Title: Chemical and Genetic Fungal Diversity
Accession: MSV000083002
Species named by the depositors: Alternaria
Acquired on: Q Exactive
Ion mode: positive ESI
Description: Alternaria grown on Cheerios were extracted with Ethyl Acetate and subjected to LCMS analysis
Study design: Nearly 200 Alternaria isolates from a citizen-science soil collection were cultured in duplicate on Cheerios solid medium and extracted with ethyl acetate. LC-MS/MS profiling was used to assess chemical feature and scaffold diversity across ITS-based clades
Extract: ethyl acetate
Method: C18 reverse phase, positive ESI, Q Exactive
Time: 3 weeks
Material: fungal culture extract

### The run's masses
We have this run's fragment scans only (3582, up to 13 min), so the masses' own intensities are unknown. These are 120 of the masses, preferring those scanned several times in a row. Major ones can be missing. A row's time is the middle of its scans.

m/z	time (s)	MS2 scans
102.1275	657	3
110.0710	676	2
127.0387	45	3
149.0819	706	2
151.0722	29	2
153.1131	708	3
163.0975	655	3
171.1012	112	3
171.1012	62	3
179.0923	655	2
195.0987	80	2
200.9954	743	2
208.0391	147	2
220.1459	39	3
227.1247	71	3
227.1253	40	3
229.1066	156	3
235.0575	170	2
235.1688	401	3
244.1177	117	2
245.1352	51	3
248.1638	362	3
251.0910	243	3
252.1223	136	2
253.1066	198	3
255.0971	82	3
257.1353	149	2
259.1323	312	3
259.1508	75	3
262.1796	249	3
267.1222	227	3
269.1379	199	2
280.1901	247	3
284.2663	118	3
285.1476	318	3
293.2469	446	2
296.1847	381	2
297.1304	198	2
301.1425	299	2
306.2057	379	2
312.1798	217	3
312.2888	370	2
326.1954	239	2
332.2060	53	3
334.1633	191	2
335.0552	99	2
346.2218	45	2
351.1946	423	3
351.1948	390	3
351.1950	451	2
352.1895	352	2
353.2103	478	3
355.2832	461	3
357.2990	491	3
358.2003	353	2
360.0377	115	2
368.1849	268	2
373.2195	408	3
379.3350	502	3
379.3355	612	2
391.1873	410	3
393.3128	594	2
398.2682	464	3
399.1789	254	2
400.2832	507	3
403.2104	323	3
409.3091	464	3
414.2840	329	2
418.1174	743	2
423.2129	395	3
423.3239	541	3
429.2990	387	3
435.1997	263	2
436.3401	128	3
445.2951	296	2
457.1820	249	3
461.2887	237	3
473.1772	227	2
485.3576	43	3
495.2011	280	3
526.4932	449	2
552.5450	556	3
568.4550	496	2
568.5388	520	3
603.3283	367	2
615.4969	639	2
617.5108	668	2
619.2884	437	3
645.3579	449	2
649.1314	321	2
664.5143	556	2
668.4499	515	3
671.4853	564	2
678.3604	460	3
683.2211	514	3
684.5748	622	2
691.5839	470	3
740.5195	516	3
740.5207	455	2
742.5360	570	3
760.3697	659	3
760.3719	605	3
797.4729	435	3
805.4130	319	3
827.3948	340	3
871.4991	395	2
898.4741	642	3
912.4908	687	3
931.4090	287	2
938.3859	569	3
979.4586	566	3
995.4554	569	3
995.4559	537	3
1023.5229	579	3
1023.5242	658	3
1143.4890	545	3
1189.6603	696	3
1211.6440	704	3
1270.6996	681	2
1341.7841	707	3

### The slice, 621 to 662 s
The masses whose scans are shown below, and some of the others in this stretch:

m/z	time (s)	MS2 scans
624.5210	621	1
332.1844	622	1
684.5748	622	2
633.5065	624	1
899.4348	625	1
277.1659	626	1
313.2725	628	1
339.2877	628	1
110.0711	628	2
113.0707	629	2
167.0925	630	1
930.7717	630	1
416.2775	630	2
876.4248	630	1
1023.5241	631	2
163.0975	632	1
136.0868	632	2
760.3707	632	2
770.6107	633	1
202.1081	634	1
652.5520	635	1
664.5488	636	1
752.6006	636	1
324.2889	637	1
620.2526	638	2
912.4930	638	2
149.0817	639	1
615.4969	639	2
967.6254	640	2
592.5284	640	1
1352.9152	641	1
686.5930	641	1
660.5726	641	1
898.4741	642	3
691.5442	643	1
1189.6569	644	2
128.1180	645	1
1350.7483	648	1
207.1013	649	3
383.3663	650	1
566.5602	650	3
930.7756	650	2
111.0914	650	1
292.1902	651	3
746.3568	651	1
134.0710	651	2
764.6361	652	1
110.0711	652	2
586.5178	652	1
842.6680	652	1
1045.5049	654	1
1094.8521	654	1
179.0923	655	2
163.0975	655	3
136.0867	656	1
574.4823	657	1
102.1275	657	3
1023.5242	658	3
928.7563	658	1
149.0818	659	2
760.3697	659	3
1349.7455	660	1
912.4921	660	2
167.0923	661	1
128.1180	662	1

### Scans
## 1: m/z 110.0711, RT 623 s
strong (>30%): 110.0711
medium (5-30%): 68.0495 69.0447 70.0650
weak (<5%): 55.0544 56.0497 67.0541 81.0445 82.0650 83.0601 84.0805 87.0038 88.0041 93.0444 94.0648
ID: Composition C5H8N3+; not identified further. (p = 1.00).
Peak assignments:
56.0497 = C3H6N+ (C2H2N2 lost)
68.0495 = C4H6N+ (CH2N2 lost)
69.0447 = C3H5N2+ (C2H3N lost)
70.0650 = C4H8N+ (CN2 lost)
81.0445 = C4H5N2+ (CH3N lost)
83.0601 = C4H7N2+ (HCN lost)
93.0444 = C5H5N2+ (NH3 lost)
110.0711 = precursor

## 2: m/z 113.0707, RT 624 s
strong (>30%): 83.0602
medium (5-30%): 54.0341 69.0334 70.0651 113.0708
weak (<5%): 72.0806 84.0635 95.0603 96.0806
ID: Composition C5H9N2O+; not identified further. (p = 1.00).
Chance of each structure for C5H8N2O [M+H]+:
2H-pyrimidin-1-ylmethanol, OCN1C=CC=NC1 0.24
N#CCCN1COC1 (in silico) 0.03
other 0.73
Peak assignments:
54.0341 = C3H4N+ (C2H5NO lost)
69.0334 = C4H5O+ (CH4N2 lost)
70.0651 = C4H8N+ (HNCO lost)
83.0602 = C4H7N2+ (CH2O lost)
113.0708 = precursor

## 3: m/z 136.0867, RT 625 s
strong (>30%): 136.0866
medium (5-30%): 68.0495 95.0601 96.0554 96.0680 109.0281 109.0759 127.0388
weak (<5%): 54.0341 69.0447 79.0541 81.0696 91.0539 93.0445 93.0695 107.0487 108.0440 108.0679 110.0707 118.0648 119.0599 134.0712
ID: Composition C7H10N3+; not identified further. (p = 1.00).
Peak assignments:
54.0341 = C3H4N+ (C4H6N2 lost)
68.0495 = C4H6N+ (C3H4N2 lost)
69.0447 = C3H5N2+ (C4H5N lost)
79.0541 = C6H7+ (CH3N3 lost)
81.0696 = C6H9+ (CHN3 lost)
93.0445 = C5H5N2+ (C2H5N lost)
95.0601 = C5H7N2+ (C2H3N lost)
96.0554 = C4H6N3+ (C3H4 lost)
108.0679 = C6H8N2+•
109.0759 = C6H9N2+ (HCN lost)
110.0707 = C5H8N3+ (C2H2 lost)
119.0599 = C7H7N2+ (NH3 lost)
136.0866 = precursor

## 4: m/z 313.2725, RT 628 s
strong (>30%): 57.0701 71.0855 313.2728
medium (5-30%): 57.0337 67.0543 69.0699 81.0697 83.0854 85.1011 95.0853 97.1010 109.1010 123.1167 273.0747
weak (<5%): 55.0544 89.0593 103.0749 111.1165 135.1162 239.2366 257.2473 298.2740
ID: Composition C19H37O3+; not identified further. (p = 1.00).
Peak assignments:
55.0544 = C4H7+
57.0337 = C3H5O+
57.0701 = C4H9+
67.0543 = C5H7+
69.0699 = C5H9+
71.0855 = C5H11+
81.0697 = C6H9+
83.0854 = C6H11+
85.1011 = C6H13+
95.0853 = C7H11+
97.1010 = C7H13+
103.0749 = C5H11O2+
109.1010 = C8H13+
123.1167 = C9H15+
239.2366 = C16H31O+ (C3H6O2 lost)
257.2473 = C16H33O2+ (C3H4O lost)
313.2728 = precursor

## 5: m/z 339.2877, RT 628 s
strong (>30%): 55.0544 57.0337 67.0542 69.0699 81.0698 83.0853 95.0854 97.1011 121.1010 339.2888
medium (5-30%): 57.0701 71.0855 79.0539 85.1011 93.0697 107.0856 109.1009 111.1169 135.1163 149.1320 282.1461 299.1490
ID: Composition C21H39O3+; not identified further. (p = 1.00).
Peak assignments:
55.0544 = C4H7+
57.0337 = C3H5O+
57.0701 = C4H9+
67.0542 = C5H7+
69.0699 = C5H9+
71.0855 = C5H11+
79.0539 = C6H7+
81.0698 = C6H9+
83.0853 = C6H11+
85.1011 = C6H13+
93.0697 = C7H9+
95.0854 = C7H11+
97.1011 = C7H13+
107.0856 = C8H11+
109.1009 = C8H13+
111.1169 = C8H15+
121.1010 = C9H13+
135.1163 = C10H15+
149.1320 = C11H17+
339.2888 = precursor

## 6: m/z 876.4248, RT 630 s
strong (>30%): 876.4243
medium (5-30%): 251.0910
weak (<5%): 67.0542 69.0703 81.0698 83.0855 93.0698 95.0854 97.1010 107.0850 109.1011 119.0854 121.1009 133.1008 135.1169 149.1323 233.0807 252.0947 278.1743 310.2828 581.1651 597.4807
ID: Tentative composition C46H59N7NaO9+. (p = 0.51).
Peak assignments:
67.0542 = C5H7+
69.0703 = C5H9+
81.0698 = C6H9+
83.0855 = C6H11+
93.0698 = C7H9+
95.0854 = C7H11+
97.1010 = C7H13+
107.0850 = C8H11+
109.1011 = C8H13+
119.0854 = C9H11+
121.1009 = C9H13+
133.1008 = C10H13+
135.1169 = C10H15+
149.1323 = C11H17+
233.0807 = C13H13O4+
251.0910 = C13H15O5+
278.1743 = C16H24NO3+
310.2828 = C16H37N3NaO+
876.4243 = precursor

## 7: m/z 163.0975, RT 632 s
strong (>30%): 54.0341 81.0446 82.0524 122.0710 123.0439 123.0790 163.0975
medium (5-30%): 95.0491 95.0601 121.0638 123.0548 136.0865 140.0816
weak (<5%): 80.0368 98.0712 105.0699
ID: Composition C8H11N4+; not identified further. (p = 1.00).
Peak assignments:
54.0341 = C3H4N+
81.0446 = C4H5N2+ (C4H6N2 lost)
95.0601 = C5H7N2+ (C3H4N2 lost)
122.0710 = C6H8N3+ (C2H3N lost)
123.0790 = C6H9N3+•
136.0865 = C7H10N3+ (HCN lost)
163.0975 = precursor

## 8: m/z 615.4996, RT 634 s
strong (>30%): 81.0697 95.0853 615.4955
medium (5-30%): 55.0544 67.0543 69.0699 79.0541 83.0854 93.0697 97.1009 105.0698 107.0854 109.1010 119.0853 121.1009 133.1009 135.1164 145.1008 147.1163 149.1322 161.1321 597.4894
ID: Composition C39H67O5+; not identified further. (p = 0.99).
Peak assignments:
55.0544 = C4H7+
67.0543 = C5H7+
69.0699 = C5H9+
79.0541 = C6H7+
81.0697 = C6H9+
83.0854 = C6H11+
93.0697 = C7H9+
95.0853 = C7H11+
97.1009 = C7H13+
105.0698 = C8H9+
107.0854 = C8H11+
109.1010 = C8H13+
119.0853 = C9H11+
121.1009 = C9H13+
133.1009 = C10H13+
135.1164 = C10H15+
145.1008 = C11H13+
147.1163 = C11H15+
149.1322 = C11H17+
161.1321 = C12H17+
615.4955 = precursor

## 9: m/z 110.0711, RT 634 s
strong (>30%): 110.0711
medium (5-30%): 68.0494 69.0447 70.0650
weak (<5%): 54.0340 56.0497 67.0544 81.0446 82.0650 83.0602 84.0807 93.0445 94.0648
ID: Composition C5H8N3+; not identified further. (p = 1.00).
Peak assignments:
54.0340 = C3H4N+ (C2H4N2 lost)
56.0497 = C3H6N+ (C2H2N2 lost)
68.0494 = C4H6N+ (CH2N2 lost)
69.0447 = C3H5N2+ (C2H3N lost)
70.0650 = C4H8N+ (CN2 lost)
81.0446 = C4H5N2+ (CH3N lost)
83.0602 = C4H7N2+ (HCN lost)
93.0445 = C5H5N2+ (NH3 lost)
110.0711 = precursor

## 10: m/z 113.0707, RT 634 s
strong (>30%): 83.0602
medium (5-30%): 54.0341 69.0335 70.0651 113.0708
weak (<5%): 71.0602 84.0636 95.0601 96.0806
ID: Composition C5H9N2O+; not identified further. (p = 1.00).
Peak assignments:
54.0341 = C3H4N+ (C2H5NO lost)
69.0335 = C4H5O+ (CH4N2 lost)
70.0651 = C4H8N+ (HNCO lost)
83.0602 = C4H7N2+ (CH2O lost)
113.0708 = precursor

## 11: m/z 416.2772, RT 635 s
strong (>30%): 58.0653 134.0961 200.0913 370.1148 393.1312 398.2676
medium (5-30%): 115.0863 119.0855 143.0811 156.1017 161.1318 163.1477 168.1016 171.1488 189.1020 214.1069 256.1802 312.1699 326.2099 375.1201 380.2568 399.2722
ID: Likely formula C25H37NO4 ([M+H]+, ion C25H38NO4+). (p = 0.98).
Chance of each structure for C25H37NO4 [M+H]+:
CC1CC(C)C2C(C=CC(C3(C)OC3C)C2C(=O)C2=C(O)C(C(C)C)N(C)C2=O)C1 0.26
other 0.74
Peak assignments:
58.0653 = C3H8N+
119.0855 = C9H11+
134.0961 = C9H12N+
156.1017 = C8H14NO2+
161.1318 = C12H17+
163.1477 = C12H19+
168.1016 = C9H14NO2+
200.0913 = C9H14NO4+
214.1069 = C10H16NO4+
326.2099 = C21H28NO2+ (C4H10O2 lost)
380.2568 = C25H34NO2+ (2 H2O lost)
398.2676 = C25H36NO3+ (H2O lost)

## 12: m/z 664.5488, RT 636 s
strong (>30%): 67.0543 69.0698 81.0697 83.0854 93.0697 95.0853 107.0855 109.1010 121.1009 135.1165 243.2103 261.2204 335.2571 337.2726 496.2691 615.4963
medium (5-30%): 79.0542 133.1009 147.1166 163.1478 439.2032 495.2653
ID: Tentative composition C40H74NO6+.
Peak assignments:
67.0543 = C5H7+
69.0698 = C5H9+
79.0542 = C6H7+
81.0697 = C6H9+
83.0854 = C6H11+
93.0697 = C7H9+
95.0853 = C7H11+
107.0855 = C8H11+
109.1010 = C8H13+
121.1009 = C9H13+
133.1009 = C10H13+
135.1165 = C10H15+
147.1166 = C11H15+
163.1478 = C12H19+
243.2103 = C18H27+
261.2204 = C18H29O+
335.2571 = C21H35O3+
337.2726 = C21H37O3+
615.4963 = C39H67O5+

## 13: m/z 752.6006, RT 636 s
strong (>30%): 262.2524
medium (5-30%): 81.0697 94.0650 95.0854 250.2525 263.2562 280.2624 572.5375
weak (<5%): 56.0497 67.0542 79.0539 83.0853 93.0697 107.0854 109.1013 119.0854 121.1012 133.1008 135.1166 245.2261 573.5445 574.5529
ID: Tentative composition C44H82NO8+. (p = 0.81). Class: Sphingolipids.
Peak assignments:
81.0697 = C6H9+
94.0650 = C6H8N+
95.0854 = C7H11+
121.1012 = C9H13+
250.2525 = C17H32N+
262.2524 = C18H32N+
280.2624 = C18H34NO+
572.5375 = C38H70NO2+

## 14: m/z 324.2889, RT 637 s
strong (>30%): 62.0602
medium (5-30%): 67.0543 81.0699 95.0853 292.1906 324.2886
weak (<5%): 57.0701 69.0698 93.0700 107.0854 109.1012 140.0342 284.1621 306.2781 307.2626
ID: [M+H]+ of NAE 18:2, C20H37NO2. (p = 0.97).
Peak assignments:
57.0701 = C4H9+
62.0602 = C2H8NO+
67.0543 = C5H7+
69.0698 = C5H9+
81.0699 = C6H9+
95.0853 = C7H11+
307.2626 = C20H35O2+ (NH3 lost)
324.2886 = precursor

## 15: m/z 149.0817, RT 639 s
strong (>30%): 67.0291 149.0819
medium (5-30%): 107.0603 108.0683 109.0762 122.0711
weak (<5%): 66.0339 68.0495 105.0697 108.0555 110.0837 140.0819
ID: Composition C7H9N4+; not identified further. (p = 1.00).
Peak assignments:
67.0291 = C3H3N2+ (C4H6N2 lost)
107.0603 = C6H7N2+ (CH2N2 lost)
108.0555 = C5H6N3+ (C2H3N lost)
108.0683 = C6H8N2+•
109.0762 = C6H9N2+ (CN2 lost)
122.0711 = C6H8N3+ (HCN lost)
149.0819 = precursor

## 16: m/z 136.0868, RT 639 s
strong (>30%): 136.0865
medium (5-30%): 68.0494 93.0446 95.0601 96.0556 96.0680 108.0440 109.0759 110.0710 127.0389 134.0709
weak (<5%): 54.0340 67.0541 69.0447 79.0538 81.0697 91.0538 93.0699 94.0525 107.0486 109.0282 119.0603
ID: Composition C7H10N3+; not identified further. (p = 1.00).
Peak assignments:
54.0340 = C3H4N+ (C4H6N2 lost)
67.0541 = C5H7+ (C2H3N3 lost)
68.0494 = C4H6N+ (C3H4N2 lost)
69.0447 = C3H5N2+ (C4H5N lost)
79.0538 = C6H7+ (CH3N3 lost)
81.0697 = C6H9+ (CHN3 lost)
93.0446 = C5H5N2+ (C2H5N lost)
95.0601 = C5H7N2+ (C2H3N lost)
96.0556 = C4H6N3+ (C3H4 lost)
107.0486 = C5H5N3+•
109.0759 = C6H9N2+ (HCN lost)
110.0710 = C5H8N3+ (C2H2 lost)
119.0603 = C7H7N2+ (NH3 lost)
136.0865 = precursor

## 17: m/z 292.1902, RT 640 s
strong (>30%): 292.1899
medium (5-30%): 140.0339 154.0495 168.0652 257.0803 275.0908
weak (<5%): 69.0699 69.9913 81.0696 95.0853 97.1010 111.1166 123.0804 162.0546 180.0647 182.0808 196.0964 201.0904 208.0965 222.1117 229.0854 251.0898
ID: Likely formula C17H25NO3 ([M+H]+, ion C17H26NO3+). (p = 0.95).
Chance of each structure for C17H25NO3 [M+H]+:
Fusaricide, CCC1Oc2ccn(O)c(=O)c2C2C(C)CC(C)CC12C 0.22
Chromenopyridin A, COn1ccc2c(c1=O)C1C(C)CC(C)CC1(C)C(C)O2 0.03
CCC1CC(C)CC2(C)C(C)Oc3ccn(O)c(=O)c3C12 (in silico) 0.03
other 0.72
Peak assignments:
69.0699 = C5H9+
69.9913 = C2NO2+
81.0696 = C6H9+
95.0853 = C7H11+
97.1010 = C7H13+
111.1166 = C8H15+
123.0804 = C8H11O+
140.0339 = C6H6NO3+
154.0495 = C7H8NO3+
162.0546 = C9H8NO2+
168.0652 = C8H10NO3+
180.0647 = C9H10NO3+
182.0808 = C9H12NO3+
196.0964 = C10H14NO3+ (C7H12 lost)
208.0965 = C11H14NO3+ (C6H12 lost)
222.1117 = C12H16NO3+ (C5H10 lost)
292.1899 = precursor

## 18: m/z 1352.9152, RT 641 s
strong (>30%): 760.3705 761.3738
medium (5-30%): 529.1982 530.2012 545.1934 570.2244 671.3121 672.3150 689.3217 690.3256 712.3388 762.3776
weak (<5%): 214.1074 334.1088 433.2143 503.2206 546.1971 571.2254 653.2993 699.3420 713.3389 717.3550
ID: Tentative composition C70H126N7O18+. Another ion of the same compound would help confirm this. Some main peaks are unassigned, so the spectrum may be mixed.

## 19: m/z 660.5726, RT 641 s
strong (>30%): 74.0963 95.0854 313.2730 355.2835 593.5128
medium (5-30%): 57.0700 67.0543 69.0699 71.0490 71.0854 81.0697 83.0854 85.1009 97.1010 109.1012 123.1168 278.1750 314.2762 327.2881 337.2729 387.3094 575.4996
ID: Low-mass fragments fit 123.1168 C9H15+, 109.1012 C8H13+, 97.1010 C7H13+, 95.0854 C7H11+, 85.1009 C6H13+, 83.0854 C6H11+, 81.0697 C6H9+, 74.0963 C4H12N+, 71.0854 C5H11+, 71.0490 C4H7O+, 69.0699 C5H9+, 67.0543 C5H7+, 57.0700 C4H9+.

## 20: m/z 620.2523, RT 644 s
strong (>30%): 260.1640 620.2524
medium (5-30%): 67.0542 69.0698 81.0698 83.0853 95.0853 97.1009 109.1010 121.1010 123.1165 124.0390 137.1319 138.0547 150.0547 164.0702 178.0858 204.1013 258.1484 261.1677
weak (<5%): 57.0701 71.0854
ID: Formula candidates: C27H42NO15+, score 0.69. If C27H42NO15+: assigned product ions: 260.1640 C16H22NO2+, 258.1484 C16H20NO2+, 204.1013 C12H14NO2+, 178.0858 C10H12NO2+, 164.0702 C9H10NO2+, 150.0547 C8H8NO2+, 137.1319 C10H17+, 123.1165 C9H15+, 121.1010 C9H13+, 109.1010 C8H13+, 97.1009 C7H13+, 95.0853 C7H11+, 83.0853 C6H11+, 81.0698 C6H9+, 71.0854 C5H11+, 69.0698 C5H9+, 67.0542 C5H7+, 57.0701 C4H9+.

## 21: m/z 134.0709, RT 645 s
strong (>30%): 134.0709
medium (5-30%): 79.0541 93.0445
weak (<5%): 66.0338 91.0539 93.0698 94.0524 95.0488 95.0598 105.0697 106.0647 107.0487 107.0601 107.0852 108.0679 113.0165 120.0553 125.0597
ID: Composition C7H8N3+; not identified further. (p = 1.00).
Peak assignments:
66.0338 = C4H4N+ (C3H4N2 lost)
79.0541 = C6H7+ (CHN3 lost)
93.0445 = C5H5N2+ (C2H3N lost)
94.0524 = C5H6N2+•
95.0598 = C5H7N2+ (C2HN lost)
107.0601 = C6H7N2+ (HCN lost)
108.0679 = C6H8N2+•
120.0553 = C6H6N3+ (CH2 lost)
134.0709 = precursor

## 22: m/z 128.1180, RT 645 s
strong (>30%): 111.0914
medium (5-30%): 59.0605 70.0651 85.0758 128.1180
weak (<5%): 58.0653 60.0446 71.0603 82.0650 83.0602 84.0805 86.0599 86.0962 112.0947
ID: Composition C6H14N3+; not identified further. (p = 1.00).
Chance of each structure for C6H13N3 [M+H]+:
2-(2-methyl-4,5-dihydroimidazol-1-yl)ethanamine, CC1=NCCN1CCN 0.10
other 0.90
Peak assignments:
59.0605 = C2H7N2+ (C4H7N lost)
70.0651 = C4H8N+ (C2H6N2 lost)
85.0758 = C4H9N2+ (C2H5N lost)
111.0914 = C6H11N2+ (NH3 lost)
128.1180 = precursor

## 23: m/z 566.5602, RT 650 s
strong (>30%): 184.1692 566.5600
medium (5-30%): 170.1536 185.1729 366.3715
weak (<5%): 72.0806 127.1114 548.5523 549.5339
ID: Likely formula C35H71N3O2 ([M+H]+, ion C35H72N3O2+). (p = 0.88).
Chance of each structure for C35H71N3O2 [M+H]+:
CCCCCCCCCCCCCCCCCCCC(=O)NCCCCNCCCNC(=O)CCCCCCC (in silico) 0.14
other 0.86
Peak assignments:
127.1114 = C8H15O+
170.1536 = C10H20NO+
184.1692 = C11H22NO+
366.3715 = C24H48NO+
566.5600 = precursor

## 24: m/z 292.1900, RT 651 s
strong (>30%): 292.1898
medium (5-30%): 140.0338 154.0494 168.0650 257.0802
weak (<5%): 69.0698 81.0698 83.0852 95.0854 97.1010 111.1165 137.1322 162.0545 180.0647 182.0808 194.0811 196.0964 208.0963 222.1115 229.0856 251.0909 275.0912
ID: Likely formula C17H25NO3 ([M+H]+, ion C17H26NO3+). (p = 0.95).
Chance of each structure for C17H25NO3 [M+H]+:
Fusaricide, CCC1Oc2ccn(O)c(=O)c2C2C(C)CC(C)CC12C 0.22
Chromenopyridin A, COn1ccc2c(c1=O)C1C(C)CC(C)CC1(C)C(C)O2 0.03
CCC1CC(C)CC2(C)C(C)Oc3ccn(O)c(=O)c3C12 (in silico) 0.03
other 0.72
Peak assignments:
69.0698 = C5H9+
81.0698 = C6H9+
83.0852 = C6H11+
95.0854 = C7H11+
97.1010 = C7H13+
111.1165 = C8H15+
137.1322 = C10H17+
140.0338 = C6H6NO3+
154.0494 = C7H8NO3+
162.0545 = C9H8NO2+
168.0650 = C8H10NO3+
180.0647 = C9H10NO3+
182.0808 = C9H12NO3+
194.0811 = C10H12NO3+ (C7H14 lost)
196.0964 = C10H14NO3+ (C7H12 lost)
208.0963 = C11H14NO3+ (C6H12 lost)
222.1115 = C12H16NO3+ (C5H10 lost)
292.1898 = precursor

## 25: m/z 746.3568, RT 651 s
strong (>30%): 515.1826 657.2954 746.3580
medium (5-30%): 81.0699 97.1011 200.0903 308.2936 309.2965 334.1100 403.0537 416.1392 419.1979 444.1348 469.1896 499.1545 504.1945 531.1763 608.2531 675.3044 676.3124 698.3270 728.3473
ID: Precursor loses H2O to 728.3473. Low-mass fragments fit 97.1011 C7H13+, 81.0699 C6H9+.

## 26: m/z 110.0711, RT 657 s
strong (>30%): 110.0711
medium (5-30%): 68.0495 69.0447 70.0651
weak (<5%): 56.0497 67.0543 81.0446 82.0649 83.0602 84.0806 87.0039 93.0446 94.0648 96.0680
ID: Composition C5H8N3+; not identified further. (p = 1.00).
Peak assignments:
56.0497 = C3H6N+ (C2H2N2 lost)
68.0495 = C4H6N+ (CH2N2 lost)
69.0447 = C3H5N2+ (C2H3N lost)
70.0651 = C4H8N+ (CN2 lost)
81.0446 = C4H5N2+ (CH3N lost)
83.0602 = C4H7N2+ (HCN lost)
93.0446 = C5H5N2+ (NH3 lost)
110.0711 = precursor

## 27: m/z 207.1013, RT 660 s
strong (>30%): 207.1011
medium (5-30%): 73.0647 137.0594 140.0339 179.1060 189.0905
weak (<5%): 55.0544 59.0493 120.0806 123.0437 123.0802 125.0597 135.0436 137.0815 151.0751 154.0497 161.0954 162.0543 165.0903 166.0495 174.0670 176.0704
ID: Composition C12H15O3+; not identified further. (p = 0.99).
Peak assignments:
55.0544 = C4H7+
59.0493 = C3H7O+
73.0647 = C4H9O+
123.0437 = C7H7O2+ (C5H8O lost)
123.0802 = C8H11O+ (C4H4O2 lost)
125.0597 = C7H9O2+ (C5H6O lost)
135.0436 = C8H7O2+ (C4H8O lost)
137.0594 = C8H9O2+ (C4H6O lost)
151.0751 = C9H11O2+ (C3H4O lost)
161.0954 = C11H13O+ (CH2O2 lost)
165.0903 = C10H13O2+ (C2H2O lost)
179.1060 = C11H15O2+ (CO lost)
189.0905 = C12H13O2+ (H2O lost)
207.1011 = precursor

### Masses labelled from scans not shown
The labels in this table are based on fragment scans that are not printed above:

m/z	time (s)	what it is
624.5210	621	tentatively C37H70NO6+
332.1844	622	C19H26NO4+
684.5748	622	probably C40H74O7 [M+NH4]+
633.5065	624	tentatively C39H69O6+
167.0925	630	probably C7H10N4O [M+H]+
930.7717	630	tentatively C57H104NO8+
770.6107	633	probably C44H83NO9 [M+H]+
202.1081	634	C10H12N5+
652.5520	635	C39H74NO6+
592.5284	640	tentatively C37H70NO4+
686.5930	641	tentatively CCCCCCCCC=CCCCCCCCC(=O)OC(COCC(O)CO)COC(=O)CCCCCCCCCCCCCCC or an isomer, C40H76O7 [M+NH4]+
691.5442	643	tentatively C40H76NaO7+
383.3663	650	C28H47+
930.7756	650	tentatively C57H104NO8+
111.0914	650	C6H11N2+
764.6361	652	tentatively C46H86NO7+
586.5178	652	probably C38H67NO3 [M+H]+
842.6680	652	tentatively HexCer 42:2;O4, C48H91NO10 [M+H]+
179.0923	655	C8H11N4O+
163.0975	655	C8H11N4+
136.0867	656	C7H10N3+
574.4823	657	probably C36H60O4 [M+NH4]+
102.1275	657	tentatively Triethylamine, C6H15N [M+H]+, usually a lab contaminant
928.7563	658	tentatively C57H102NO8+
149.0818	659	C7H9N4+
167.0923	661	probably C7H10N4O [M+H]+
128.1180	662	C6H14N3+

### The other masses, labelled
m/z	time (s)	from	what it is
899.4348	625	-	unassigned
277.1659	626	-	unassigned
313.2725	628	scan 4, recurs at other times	C19H37O3+ (perhaps background, or a peak's tail)
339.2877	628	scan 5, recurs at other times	C21H39O3+ (perhaps background, or a peak's tail)
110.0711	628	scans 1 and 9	C5H8N3+
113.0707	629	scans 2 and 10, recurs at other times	C5H9N2O+ (perhaps background, or a peak's tail)
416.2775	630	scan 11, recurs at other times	probably C25H37NO4 [M+H]+ (perhaps background, or a peak's tail)
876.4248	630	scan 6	tentatively C46H59N7NaO9+
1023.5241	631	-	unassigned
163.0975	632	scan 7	C8H11N4+
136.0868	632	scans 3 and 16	C7H10N3+
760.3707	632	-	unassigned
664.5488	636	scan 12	tentatively C40H74NO6+
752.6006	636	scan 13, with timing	probably [M+H-H2O]+ of the molecule that gives 770.6107 (C44H83NO9)
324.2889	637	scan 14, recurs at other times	NAE 18:2, C20H37NO2 [M+H]+ (perhaps background, or a peak's tail)
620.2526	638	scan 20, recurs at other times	unassigned (perhaps background, or a peak's tail)
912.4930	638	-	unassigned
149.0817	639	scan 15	C7H9N4+
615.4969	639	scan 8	C39H67O5+
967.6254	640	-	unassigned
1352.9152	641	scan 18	tentatively C70H126N7O18+ (the spectrum may be mixed)
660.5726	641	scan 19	unassigned
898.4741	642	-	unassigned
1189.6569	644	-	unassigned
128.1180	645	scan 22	C6H14N3+
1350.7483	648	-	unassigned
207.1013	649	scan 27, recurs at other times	C12H15O3+ (perhaps background, or a peak's tail)
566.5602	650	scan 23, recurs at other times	probably C35H71N3O2 [M+H]+ (perhaps background, or a peak's tail)
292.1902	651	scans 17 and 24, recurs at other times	probably C17H25NO3 [M+H]+ (perhaps background, or a peak's tail)
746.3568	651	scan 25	unassigned
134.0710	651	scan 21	C7H8N3+
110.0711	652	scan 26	C5H8N3+
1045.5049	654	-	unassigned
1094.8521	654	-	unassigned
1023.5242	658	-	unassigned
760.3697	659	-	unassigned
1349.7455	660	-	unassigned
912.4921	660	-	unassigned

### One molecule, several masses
- At 633 s, 2 masses probably come from one molecule, C44H83NO9: 770.6107 [M+H]+ and 752.6006 [M+H-H2O]+.